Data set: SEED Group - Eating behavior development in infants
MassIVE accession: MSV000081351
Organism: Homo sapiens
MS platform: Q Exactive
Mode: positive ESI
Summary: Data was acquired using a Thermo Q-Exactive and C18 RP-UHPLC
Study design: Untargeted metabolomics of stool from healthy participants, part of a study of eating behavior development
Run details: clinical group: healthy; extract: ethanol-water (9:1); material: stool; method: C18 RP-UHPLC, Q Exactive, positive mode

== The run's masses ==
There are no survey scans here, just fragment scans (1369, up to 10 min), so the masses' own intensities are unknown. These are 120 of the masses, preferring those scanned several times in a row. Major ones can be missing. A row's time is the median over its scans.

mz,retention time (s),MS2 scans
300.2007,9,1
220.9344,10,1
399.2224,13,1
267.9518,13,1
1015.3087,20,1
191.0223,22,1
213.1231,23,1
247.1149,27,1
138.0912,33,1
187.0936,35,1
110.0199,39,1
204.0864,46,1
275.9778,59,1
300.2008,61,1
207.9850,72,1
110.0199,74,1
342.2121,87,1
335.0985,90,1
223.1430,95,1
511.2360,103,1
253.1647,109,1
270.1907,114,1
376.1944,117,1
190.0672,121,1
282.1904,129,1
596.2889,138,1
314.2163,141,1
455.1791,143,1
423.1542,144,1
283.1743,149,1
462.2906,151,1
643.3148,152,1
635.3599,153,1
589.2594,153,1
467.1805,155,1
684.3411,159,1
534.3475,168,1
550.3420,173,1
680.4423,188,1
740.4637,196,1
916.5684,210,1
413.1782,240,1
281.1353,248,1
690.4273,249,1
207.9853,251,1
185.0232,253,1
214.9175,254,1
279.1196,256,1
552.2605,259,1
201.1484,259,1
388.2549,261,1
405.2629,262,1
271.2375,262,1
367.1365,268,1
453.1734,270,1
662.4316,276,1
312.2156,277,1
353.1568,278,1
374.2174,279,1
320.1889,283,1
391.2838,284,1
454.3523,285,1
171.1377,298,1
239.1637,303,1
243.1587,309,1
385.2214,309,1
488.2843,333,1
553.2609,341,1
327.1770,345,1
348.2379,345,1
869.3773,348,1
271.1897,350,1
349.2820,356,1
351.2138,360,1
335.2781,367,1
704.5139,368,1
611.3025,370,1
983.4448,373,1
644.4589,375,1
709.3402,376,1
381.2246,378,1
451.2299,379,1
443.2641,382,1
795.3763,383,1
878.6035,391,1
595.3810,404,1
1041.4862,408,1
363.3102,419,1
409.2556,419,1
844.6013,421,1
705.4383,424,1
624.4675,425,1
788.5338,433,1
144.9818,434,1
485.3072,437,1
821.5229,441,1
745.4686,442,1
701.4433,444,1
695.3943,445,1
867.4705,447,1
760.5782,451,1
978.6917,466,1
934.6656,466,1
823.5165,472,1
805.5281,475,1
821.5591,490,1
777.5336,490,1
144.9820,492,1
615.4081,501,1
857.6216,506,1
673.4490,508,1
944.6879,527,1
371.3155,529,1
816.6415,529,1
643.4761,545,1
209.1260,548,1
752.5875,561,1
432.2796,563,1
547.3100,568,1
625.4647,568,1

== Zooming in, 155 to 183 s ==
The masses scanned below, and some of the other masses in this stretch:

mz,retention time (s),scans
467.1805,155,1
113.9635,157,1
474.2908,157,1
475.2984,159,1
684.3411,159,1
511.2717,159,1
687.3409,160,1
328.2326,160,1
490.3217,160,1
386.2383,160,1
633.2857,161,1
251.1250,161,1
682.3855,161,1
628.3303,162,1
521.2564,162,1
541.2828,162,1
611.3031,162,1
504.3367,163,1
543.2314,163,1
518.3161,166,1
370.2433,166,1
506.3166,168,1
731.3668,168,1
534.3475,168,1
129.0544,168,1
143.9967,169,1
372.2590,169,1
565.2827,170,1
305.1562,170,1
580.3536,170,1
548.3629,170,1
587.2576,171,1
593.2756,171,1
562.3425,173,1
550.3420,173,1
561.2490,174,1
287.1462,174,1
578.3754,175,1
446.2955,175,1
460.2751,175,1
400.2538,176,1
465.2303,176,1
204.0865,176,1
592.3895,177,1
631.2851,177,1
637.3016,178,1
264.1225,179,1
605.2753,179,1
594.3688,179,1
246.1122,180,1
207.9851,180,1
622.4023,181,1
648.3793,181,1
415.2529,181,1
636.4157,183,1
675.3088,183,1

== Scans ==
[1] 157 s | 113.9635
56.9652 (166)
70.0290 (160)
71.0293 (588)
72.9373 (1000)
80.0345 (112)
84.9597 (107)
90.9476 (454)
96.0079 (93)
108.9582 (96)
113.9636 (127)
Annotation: Reads as iron adduct ion (FeC2H4NO+).

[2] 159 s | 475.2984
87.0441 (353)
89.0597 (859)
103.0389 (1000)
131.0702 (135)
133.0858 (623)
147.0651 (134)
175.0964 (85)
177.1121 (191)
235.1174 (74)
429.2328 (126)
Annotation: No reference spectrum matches. No confident formula. By mass alone: 147.0651 C6H11O4+, 131.0702 C6H11O3+, 103.0389 C4H7O3+, 89.0597 C4H9O2+, 87.0441 C4H7O2+. Often a marker: 89.0597 (polyethylene glycol unit); isomers are possible.

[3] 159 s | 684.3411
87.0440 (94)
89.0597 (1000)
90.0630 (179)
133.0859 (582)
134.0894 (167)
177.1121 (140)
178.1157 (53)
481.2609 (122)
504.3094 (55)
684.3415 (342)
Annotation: Ion C28H55NNaO16+, likely [M+Na]+ of C28H55NO16; structure open. Class: Organooxygen compounds. Another ion of the same compound would help confirm this.
Annotated peaks: 87.0440 C4H7O2+ | 89.0597 C4H9O2+ | 177.1121 C8H17O4+ | 481.2609 C20H42NaO11+ | 684.3415 precursor

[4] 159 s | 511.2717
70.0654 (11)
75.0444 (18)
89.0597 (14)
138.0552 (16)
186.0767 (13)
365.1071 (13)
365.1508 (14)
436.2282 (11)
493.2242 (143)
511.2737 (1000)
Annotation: Composition C21H44NaO12+; not identified further. Another ion of the same compound would help confirm this.

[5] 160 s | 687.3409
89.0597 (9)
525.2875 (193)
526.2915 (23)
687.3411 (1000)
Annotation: Ion C28H56NaO17+, likely [M+Na]+ of C28H56O17; structure open.
Candidates for C28H56O17 [M+Na]+, with the chance of each: OCCOCCOCCOCCOCCOCCOCCOCCOCCOCCOCCOC1OC(CO)C(O)C(O)C1O (in silico) (0.18) | other (0.82)
Annotated peaks: 89.0597 C4H9O2+ | 525.2875 C22H46NaO12+ | 687.3411 precursor

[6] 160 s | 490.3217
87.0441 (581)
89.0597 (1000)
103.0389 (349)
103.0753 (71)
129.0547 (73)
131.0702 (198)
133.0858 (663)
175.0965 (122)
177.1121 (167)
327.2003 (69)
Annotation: Tentatively COCCOCCOCCOCCOCCOCCOCCOCCOCCOCCO (C21H44O11, [M+NH4]+). Class: Organooxygen compounds.
Candidates for C21H44O11 [M+NH4]+, with the chance of each: COCCOCCOCCOCCOCCOCCOCCOCCOCCOCCO (0.52) | other (0.48)
Annotated peaks: 87.0441 C4H7O2+ | 89.0597 C4H9O2+ | 103.0389 C4H7O3+ | 103.0753 C5H11O2+ | 129.0547 C6H9O3+ | 131.0702 C6H11O3+ | 175.0965 C8H15O4+ | 177.1121 C8H17O4+ | 327.2003 C14H31O8+

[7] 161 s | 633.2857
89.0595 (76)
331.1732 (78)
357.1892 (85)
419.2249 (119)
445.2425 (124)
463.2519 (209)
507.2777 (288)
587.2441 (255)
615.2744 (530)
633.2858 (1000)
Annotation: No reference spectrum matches. No confident formula. Mass differences fit H2O to 615.2744, C2H6O to 587.2441. By mass alone: 89.0595 C4H9O2+.

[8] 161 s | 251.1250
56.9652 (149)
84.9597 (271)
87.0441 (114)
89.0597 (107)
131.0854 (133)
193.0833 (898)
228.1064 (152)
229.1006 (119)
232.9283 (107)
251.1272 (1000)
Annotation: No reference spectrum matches. No confident formula. By mass alone: 89.0597 C4H9O2+, 87.0441 C4H7O2+.

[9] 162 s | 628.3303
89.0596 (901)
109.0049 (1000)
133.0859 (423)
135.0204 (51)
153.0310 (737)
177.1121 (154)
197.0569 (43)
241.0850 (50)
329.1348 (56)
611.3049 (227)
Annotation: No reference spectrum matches. Formula candidates: C29H51NNaO12+ 0.73. Top candidate: [M+Na]+ of C29H51NO12. Assuming C29H51NNaO12+: assigned ions: 611.3049 C29H48NaO12+, 241.0850 C15H13O3+, 177.1121 C8H17O4+, 89.0596 C4H9O2+. Mass differences fit NH3 to 611.3049.

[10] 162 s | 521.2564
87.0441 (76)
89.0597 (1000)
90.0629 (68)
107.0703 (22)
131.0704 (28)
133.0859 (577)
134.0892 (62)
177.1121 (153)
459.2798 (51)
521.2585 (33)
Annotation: Ion C22H42NaO12+, likely [M+Na]+ of C22H42O12; structure open. Another ion of the same compound would help confirm this.
Annotated peaks: 87.0441 C4H7O2+ | 89.0597 C4H9O2+ | 177.1121 C8H17O4+ | 521.2585 precursor

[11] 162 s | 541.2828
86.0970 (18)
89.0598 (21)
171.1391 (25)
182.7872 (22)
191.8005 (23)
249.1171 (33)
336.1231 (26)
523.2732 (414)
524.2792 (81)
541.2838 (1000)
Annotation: Ion C22H46NaO13+, likely [M+Na]+ of C22H46O13; structure open. This scan alone may not settle the call.
Candidates for C22H46O13 [M+Na]+, with the chance of each: OCCOCCOCCOCCOCCOCCOCCOCCOCCOCCOCC(O)O (in silico) (0.07) | OCCOCCOCCOCCOCCOCCOCCOCCOCCOCCOCCOO (in silico) (0.05) | other (0.88)
Annotated peaks: 89.0598 C4H9O2+ | 523.2732 C22H44NaO12+ (loss of H2O) | 541.2838 precursor

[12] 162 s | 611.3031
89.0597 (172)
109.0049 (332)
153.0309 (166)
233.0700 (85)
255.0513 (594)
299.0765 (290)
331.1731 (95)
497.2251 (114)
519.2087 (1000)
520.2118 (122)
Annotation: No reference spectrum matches. No confident formula. By mass alone: 89.0597 C4H9O2+. Often a marker: 89.0597 (polyethylene glycol unit); isomers are possible.

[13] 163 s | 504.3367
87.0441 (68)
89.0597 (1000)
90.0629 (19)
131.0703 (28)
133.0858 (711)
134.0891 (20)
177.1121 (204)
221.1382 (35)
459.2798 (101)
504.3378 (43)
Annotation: Tentatively CCOCCOCCOCCOCCOCCOCCOCCOCCOCCOCCO (C22H46O11, [M+NH4]+). Class: Organooxygen compounds.
Candidates for C22H46O11 [M+NH4]+, with the chance of each: CCOCCOCCOCCOCCOCCOCCOCCOCCOCCOCCO (0.64) | OCCOCCOCCOCCOCCCCOCCOCCOCCOCCOCCO (0.03) | other (0.33)
Annotated peaks: 87.0441 C4H7O2+ | 89.0597 C4H9O2+ | 177.1121 C8H17O4+ | 459.2798 C20H43O11+ (loss of C2H7N) | 504.3378 precursor

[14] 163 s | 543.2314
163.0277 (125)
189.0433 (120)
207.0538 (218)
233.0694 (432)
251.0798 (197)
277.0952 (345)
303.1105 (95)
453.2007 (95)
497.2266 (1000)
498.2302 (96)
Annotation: Best ion formula, uncertain: C26H36N2NaO9+. Another ion of the same compound would help confirm this.
Annotated peaks: 233.0694 C13H10N2NaO+ | 251.0798 C13H12N2NaO2+ | 277.0952 C15H14N2NaO2+ | 303.1105 C17H16N2NaO2+ | 497.2266 C25H34N2NaO7+ (loss of CH2O2)

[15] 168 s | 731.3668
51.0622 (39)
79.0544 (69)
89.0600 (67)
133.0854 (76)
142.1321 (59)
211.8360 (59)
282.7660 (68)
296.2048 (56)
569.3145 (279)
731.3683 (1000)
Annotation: Ion C30H60NaO18+, likely [M+Na]+ of C30H60O18; structure open. This scan alone may not settle the call.
Candidates for C30H60O18 [M+Na]+, with the chance of each: OCCOCCOCCOCCOCCOCCOCCOCCOCCOCCOCCOCCOC1OC(CO)C(O)C(O)C1O (in silico) (0.10) | other (0.90)
Annotated peaks: 79.0544 C6H7+ | 89.0600 C4H9O2+ | 569.3145 C24H50NaO13+ | 731.3683 precursor

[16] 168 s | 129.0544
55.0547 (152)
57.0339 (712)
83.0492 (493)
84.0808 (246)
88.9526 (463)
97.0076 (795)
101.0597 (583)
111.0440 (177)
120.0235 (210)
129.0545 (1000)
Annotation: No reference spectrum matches. No confident formula. Mass differences fit H2O to 111.0440, CO to 101.0597, CH2O2 to 83.0492, C2H2O3 to 55.0547. By mass alone: 111.0440 C6H7O2+, 101.0597 C5H9O2+, 83.0492 C5H7O+, 57.0339 C3H5O+, 55.0547 C4H7+.

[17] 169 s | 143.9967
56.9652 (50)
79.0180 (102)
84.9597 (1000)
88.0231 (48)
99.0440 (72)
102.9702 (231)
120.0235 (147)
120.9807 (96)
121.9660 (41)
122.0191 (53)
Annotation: Reads as inorganic or metal-containing ion.

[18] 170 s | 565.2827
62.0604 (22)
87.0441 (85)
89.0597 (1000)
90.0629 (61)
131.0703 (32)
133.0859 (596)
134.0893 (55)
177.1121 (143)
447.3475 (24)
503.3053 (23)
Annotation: Ion C24H46NaO13+, likely [M+Na]+ of C24H46O13; structure open. Another ion of the same compound would help confirm this.
Annotated peaks: 87.0441 C4H7O2+ | 89.0597 C4H9O2+ | 177.1121 C8H17O4+

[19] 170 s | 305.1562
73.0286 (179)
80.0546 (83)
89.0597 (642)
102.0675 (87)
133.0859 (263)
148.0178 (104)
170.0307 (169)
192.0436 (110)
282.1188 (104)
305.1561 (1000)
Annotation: Likely Hexaethylene glycol, OCCOCCOCCOCCOCCOCCO (C12H26O7, [M+Na]+). Another ion of the same compound would help confirm this.
Annotated peaks: 73.0286 C3H5O2+ | 89.0597 C4H9O2+ (piece *CCOCCO) | 305.1561 precursor

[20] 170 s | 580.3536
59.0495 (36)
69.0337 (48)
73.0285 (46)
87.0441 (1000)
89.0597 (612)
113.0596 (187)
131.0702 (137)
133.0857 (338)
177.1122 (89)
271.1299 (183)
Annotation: Best ion formula, uncertain: C24H54NO14+. Class: Organooxygen compounds.
Candidates for C24H50O14 [M+NH4]+, with the chance of each: OCCOCCOCCOCCOCCOCCOCCOCCOCCOCCOCCOCCOO (0.20) | OCCOCCOCCOCCOCCOCCOOCCOCCOCCOCCOCCOCCO (0.04) | other (0.76)
Annotated peaks: 69.0337 C4H5O+ | 73.0285 C3H5O2+ | 87.0441 C4H7O2+ | 89.0597 C4H9O2+ | 113.0596 C6H9O2+ | 131.0702 C6H11O3+ | 177.1122 C8H17O4+

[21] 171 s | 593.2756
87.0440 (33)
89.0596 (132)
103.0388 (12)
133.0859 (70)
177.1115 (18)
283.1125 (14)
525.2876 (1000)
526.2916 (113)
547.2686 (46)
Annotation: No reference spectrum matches. Formula candidates: C29H46NaO9S+ 0.39. By mass alone: 89.0596 C4H9O2+.

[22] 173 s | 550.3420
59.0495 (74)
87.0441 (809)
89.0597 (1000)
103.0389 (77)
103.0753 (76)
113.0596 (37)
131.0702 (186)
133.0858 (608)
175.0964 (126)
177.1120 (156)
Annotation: Ion C23H52NO13+, likely [M+NH4]+ of C23H48O13; structure open.
Annotated peaks: 59.0495 C3H7O+ | 87.0441 C4H7O2+ | 89.0597 C4H9O2+ | 103.0389 C4H7O3+ | 103.0753 C5H11O2+ | 131.0702 C6H11O3+ | 175.0964 C8H15O4+ | 177.1120 C8H17O4+

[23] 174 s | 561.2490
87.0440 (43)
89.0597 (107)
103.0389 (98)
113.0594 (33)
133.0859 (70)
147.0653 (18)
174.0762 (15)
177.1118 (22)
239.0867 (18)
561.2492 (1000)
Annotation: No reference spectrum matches. Formula candidates: C21H41N2O15+ 0.55. Assuming C21H41N2O15+: peaks explained: 239.0867 C7H15N2O7+, 177.1118 C8H17O4+, 174.0762 C7H12NO4+, 147.0653 C6H11O4+, 113.0594 C6H9O2+, 103.0389 C4H7O3+, 89.0597 C4H9O2+, 87.0440 C4H7O2+.

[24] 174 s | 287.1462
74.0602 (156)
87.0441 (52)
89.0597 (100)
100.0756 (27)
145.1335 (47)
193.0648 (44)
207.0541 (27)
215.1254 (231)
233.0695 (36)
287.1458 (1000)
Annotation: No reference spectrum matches. Formula candidates: C10H19N6O4+ 0.56. Top candidate: [M+H]+ of C10H18N6O4. Assuming C10H19N6O4+: peaks explained: 215.1254 C7H15N6O2+, 145.1335 C7H17N2O+, 100.0756 C5H10NO+, 89.0597 C4H9O2+, 87.0441 C4H7O2+, 74.0602 C3H8NO+.

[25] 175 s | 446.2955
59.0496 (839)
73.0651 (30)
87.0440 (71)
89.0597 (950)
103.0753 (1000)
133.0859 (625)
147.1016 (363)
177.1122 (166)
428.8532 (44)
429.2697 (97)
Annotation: Likely nonaethylene glycol monomethyl ether, COCCOCCOCCOCCOCCOCCOCCOCCOCCO (C19H40O10, [M+NH4]+). Class: Organooxygen compounds.
Candidates for C19H40O10 [M+NH4]+, with the chance of each: nonaethylene glycol monomethyl ether, COCCOCCOCCOCCOCCOCCOCCOCCOCCO (0.74) | other (0.26)
Annotated peaks: 59.0496 C3H7O+ | 87.0440 C4H7O2+ | 89.0597 C4H9O2+ | 103.0753 C5H11O2+ (piece *CCOCCOC) | 147.1016 C7H15O3+ (piece *CCOCCOCCOC) | 177.1122 C8H17O4+ | 429.2697 C19H41O10+ (loss of NH3)

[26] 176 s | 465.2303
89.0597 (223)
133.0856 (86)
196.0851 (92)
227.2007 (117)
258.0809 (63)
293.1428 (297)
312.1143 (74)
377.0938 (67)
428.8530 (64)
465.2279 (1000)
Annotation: Composition C19H38NaO11+; not identified further. Another ion of the same compound would help confirm this.

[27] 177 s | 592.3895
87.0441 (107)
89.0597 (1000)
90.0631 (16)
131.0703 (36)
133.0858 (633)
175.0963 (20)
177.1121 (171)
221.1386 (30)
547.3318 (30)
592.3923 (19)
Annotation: Ion C26H58NO13+, likely [M+NH4]+ of C26H54O13; structure open. Class: Organooxygen compounds.
Candidates for C26H54O13 [M+NH4]+, with the chance of each: CCOCCOCCOCCOCCOCCOCCOCCOCCOCCOCCOCCOCCO (0.43) | OCCOCCOCCOCCOCCOCCCCOCCOCCOCCOCCOCCOCCO (0.05) | other (0.52)
Annotated peaks: 87.0441 C4H7O2+ | 89.0597 C4H9O2+ | 177.1121 C8H17O4+ | 592.3923 precursor

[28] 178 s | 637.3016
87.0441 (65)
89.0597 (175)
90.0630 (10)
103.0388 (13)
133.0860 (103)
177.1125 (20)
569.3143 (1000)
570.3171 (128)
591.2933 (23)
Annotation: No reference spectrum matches. Formula candidates: C33H49O10S+ 0.16. By mass alone: 89.0597 C4H9O2+, 87.0441 C4H7O2+. Often a marker: 89.0597 (polyethylene glycol unit); isomers are possible.

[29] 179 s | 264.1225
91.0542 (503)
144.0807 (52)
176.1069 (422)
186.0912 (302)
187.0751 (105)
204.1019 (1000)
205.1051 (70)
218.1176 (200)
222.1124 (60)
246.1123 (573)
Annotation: Tentatively 5-acetamido-4-oxo-6-phenylhexanoic acid, CC(=O)NC(Cc1ccccc1)C(=O)CCC(=O)O (C14H17NO4, [M+H]+).
Candidates for C14H17NO4 [M+H]+, with the chance of each: 5-acetamido-4-oxo-6-phenylhexanoic acid, CC(=O)NC(Cc1ccccc1)C(=O)CCC(=O)O (0.65) | other (0.35)
Annotated peaks: 91.0542 C7H7+ | 144.0807 C10H10N+ | 176.1069 C11H14NO+ (loss of C3H4O3) | 186.0912 C12H12NO+ (loss of C2H6O3) | 187.0751 C12H11O2+ (loss of C2H7NO2) | 204.1019 C12H14NO2+ (loss of C2H4O2) | 218.1176 C13H16NO2+ (loss of CH2O2) | 222.1124 C12H16NO3+ (loss of C2H2O) | 246.1123 C14H16NO3+ (loss of H2O)

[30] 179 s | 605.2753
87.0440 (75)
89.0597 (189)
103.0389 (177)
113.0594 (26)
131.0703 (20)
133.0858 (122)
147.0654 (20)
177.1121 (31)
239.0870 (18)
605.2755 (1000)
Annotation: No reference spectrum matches. No confident formula. By mass alone: 147.0654 C6H11O4+, 131.0703 C6H11O3+, 113.0594 C6H9O2+, 103.0389 C4H7O3+, 89.0597 C4H9O2+, 87.0440 C4H7O2+. Often a marker: 89.0597 (polyethylene glycol unit); isomers are possible.

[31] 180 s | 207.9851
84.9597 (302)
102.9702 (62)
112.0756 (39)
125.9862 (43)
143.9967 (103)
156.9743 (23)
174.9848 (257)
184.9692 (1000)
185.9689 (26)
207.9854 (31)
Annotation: Reads as inorganic or metal-containing ion.

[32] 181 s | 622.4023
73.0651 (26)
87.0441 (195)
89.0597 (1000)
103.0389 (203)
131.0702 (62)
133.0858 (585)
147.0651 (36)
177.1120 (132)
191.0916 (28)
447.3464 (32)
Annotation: Ion C27H60NO14+, likely [M+NH4]+ of C27H56O14; structure open. Class: Organooxygen compounds. This scan alone may not settle the call.
Candidates for C27H56O14 [M+NH4]+, with the chance of each: COCCOCCOCCOCCOCCOCCOCCOCCOCCOCCOCCOCCOCCO (0.26) | CC(O)COCCOCCOCCOCCOCCOCCOCCOCCOCCOCCOCCOCCO (in silico) (0.03) | other (0.71)
Annotated peaks: 87.0441 C4H7O2+ | 89.0597 C4H9O2+ | 103.0389 C4H7O3+ | 131.0702 C6H11O3+ | 177.1120 C8H17O4+

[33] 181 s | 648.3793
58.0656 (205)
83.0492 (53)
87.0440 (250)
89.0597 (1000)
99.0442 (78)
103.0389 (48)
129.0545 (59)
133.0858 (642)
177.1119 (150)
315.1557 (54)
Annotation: Best ion formula, uncertain: C28H58NO15+.
Annotated peaks: 83.0492 C5H7O+ | 87.0440 C4H7O2+ | 89.0597 C4H9O2+ | 99.0442 C5H7O2+ | 103.0389 C4H7O3+ | 129.0545 C6H9O3+ | 177.1119 C8H17O4+

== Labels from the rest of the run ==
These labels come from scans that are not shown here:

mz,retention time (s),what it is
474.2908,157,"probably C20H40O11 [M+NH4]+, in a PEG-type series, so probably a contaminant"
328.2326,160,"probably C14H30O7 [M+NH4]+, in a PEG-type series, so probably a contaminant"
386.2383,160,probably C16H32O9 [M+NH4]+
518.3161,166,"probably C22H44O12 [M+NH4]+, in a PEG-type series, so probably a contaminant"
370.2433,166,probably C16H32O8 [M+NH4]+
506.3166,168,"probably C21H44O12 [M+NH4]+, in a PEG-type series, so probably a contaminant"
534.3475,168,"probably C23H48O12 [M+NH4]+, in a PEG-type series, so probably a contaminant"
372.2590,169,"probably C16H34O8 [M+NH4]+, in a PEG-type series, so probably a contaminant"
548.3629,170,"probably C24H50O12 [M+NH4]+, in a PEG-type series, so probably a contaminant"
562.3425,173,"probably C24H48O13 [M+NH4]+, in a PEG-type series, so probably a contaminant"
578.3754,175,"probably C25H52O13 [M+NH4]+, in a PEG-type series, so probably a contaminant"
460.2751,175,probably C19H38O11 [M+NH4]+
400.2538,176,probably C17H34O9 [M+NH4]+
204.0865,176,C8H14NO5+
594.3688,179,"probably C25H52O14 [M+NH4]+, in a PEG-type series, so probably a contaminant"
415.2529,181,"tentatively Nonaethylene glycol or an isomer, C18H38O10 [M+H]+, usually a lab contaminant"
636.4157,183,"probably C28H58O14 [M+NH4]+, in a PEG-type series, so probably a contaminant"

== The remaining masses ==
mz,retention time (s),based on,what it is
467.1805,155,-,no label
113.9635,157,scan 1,probably an iron adduct ion
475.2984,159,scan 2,no label
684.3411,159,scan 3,probably C28H55NO16 [M+Na]+
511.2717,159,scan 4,probably C21H44NaO12+
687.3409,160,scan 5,probably C28H56O17 [M+Na]+
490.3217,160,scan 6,"tentatively COCCOCCOCCOCCOCCOCCOCCOCCOCCOCCO, C21H44O11 [M+NH4]+, usually a lab contaminant"
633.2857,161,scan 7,no label
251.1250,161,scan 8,no label
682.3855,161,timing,probably [M+NH4]+ of the molecule that gives 687.3409 (C28H56O17)
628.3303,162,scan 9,no label
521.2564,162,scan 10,probably C22H42O12 [M+Na]+
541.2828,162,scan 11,probably C22H46O13 [M+Na]+
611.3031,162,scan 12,no label
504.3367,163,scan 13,"tentatively CCOCCOCCOCCOCCOCCOCCOCCOCCOCCOCCO, C22H46O11 [M+NH4]+, usually a lab contaminant"
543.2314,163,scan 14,tentatively C26H36N2NaO9+
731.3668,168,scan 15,probably C30H60O18 [M+Na]+
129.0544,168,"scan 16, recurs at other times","no label (perhaps background, or a peak's tail)"
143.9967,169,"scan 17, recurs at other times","probably an inorganic or metal-containing ion (perhaps background, or a peak's tail)"
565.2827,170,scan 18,probably C24H46O13 [M+Na]+
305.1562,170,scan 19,"likely Hexaethylene glycol, C12H26O7 [M+Na]+, usually a lab contaminant"
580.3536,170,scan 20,tentatively C24H54NO14+
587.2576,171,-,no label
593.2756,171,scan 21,no label
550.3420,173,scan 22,"probably C23H48O13 [M+NH4]+, in a PEG-type series, so probably a contaminant"
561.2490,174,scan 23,no label
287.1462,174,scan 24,no label
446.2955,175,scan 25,"likely nonaethylene glycol monomethyl ether, C19H40O10 [M+NH4]+, usually a lab contaminant"
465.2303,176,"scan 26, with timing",probably [M+Na]+ of the molecule that gives 460.2751 (C19H38O11)
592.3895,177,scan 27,"probably C26H54O13 [M+NH4]+, in a PEG-type series, so probably a contaminant"
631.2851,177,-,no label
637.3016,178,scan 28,no label
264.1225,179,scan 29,"tentatively 5-acetamido-4-oxo-6-phenylhexanoic acid, C14H17NO4 [M+H]+"
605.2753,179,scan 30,no label
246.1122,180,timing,probably [M+H-H2O]+ of the molecule that gives 264.1225 (tentatively 5-acetamido-4-oxo-6-phenylhexanoic acid)
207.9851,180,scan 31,probably an inorganic or metal-containing ion
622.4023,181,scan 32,"probably C27H56O14 [M+NH4]+, in a PEG-type series, so probably a contaminant"
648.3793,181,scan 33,tentatively C28H58NO15+
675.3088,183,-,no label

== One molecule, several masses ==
- At 160 s, 2 masses probably come from one molecule, C28H56O17: 687.3409 [M+Na]+ and 682.3855 [M+NH4]+.
- At 175 s, 2 masses probably come from one molecule, C19H38O11: 460.2751 [M+NH4]+ and 465.2303 [M+Na]+.
- At 179 s, 2 masses probably come from one molecule, tentatively 5-acetamido-4-oxo-6-phenylhexanoic acid (C14H17NO4): 264.1225 [M+H]+ and 246.1122 [M+H-H2O]+.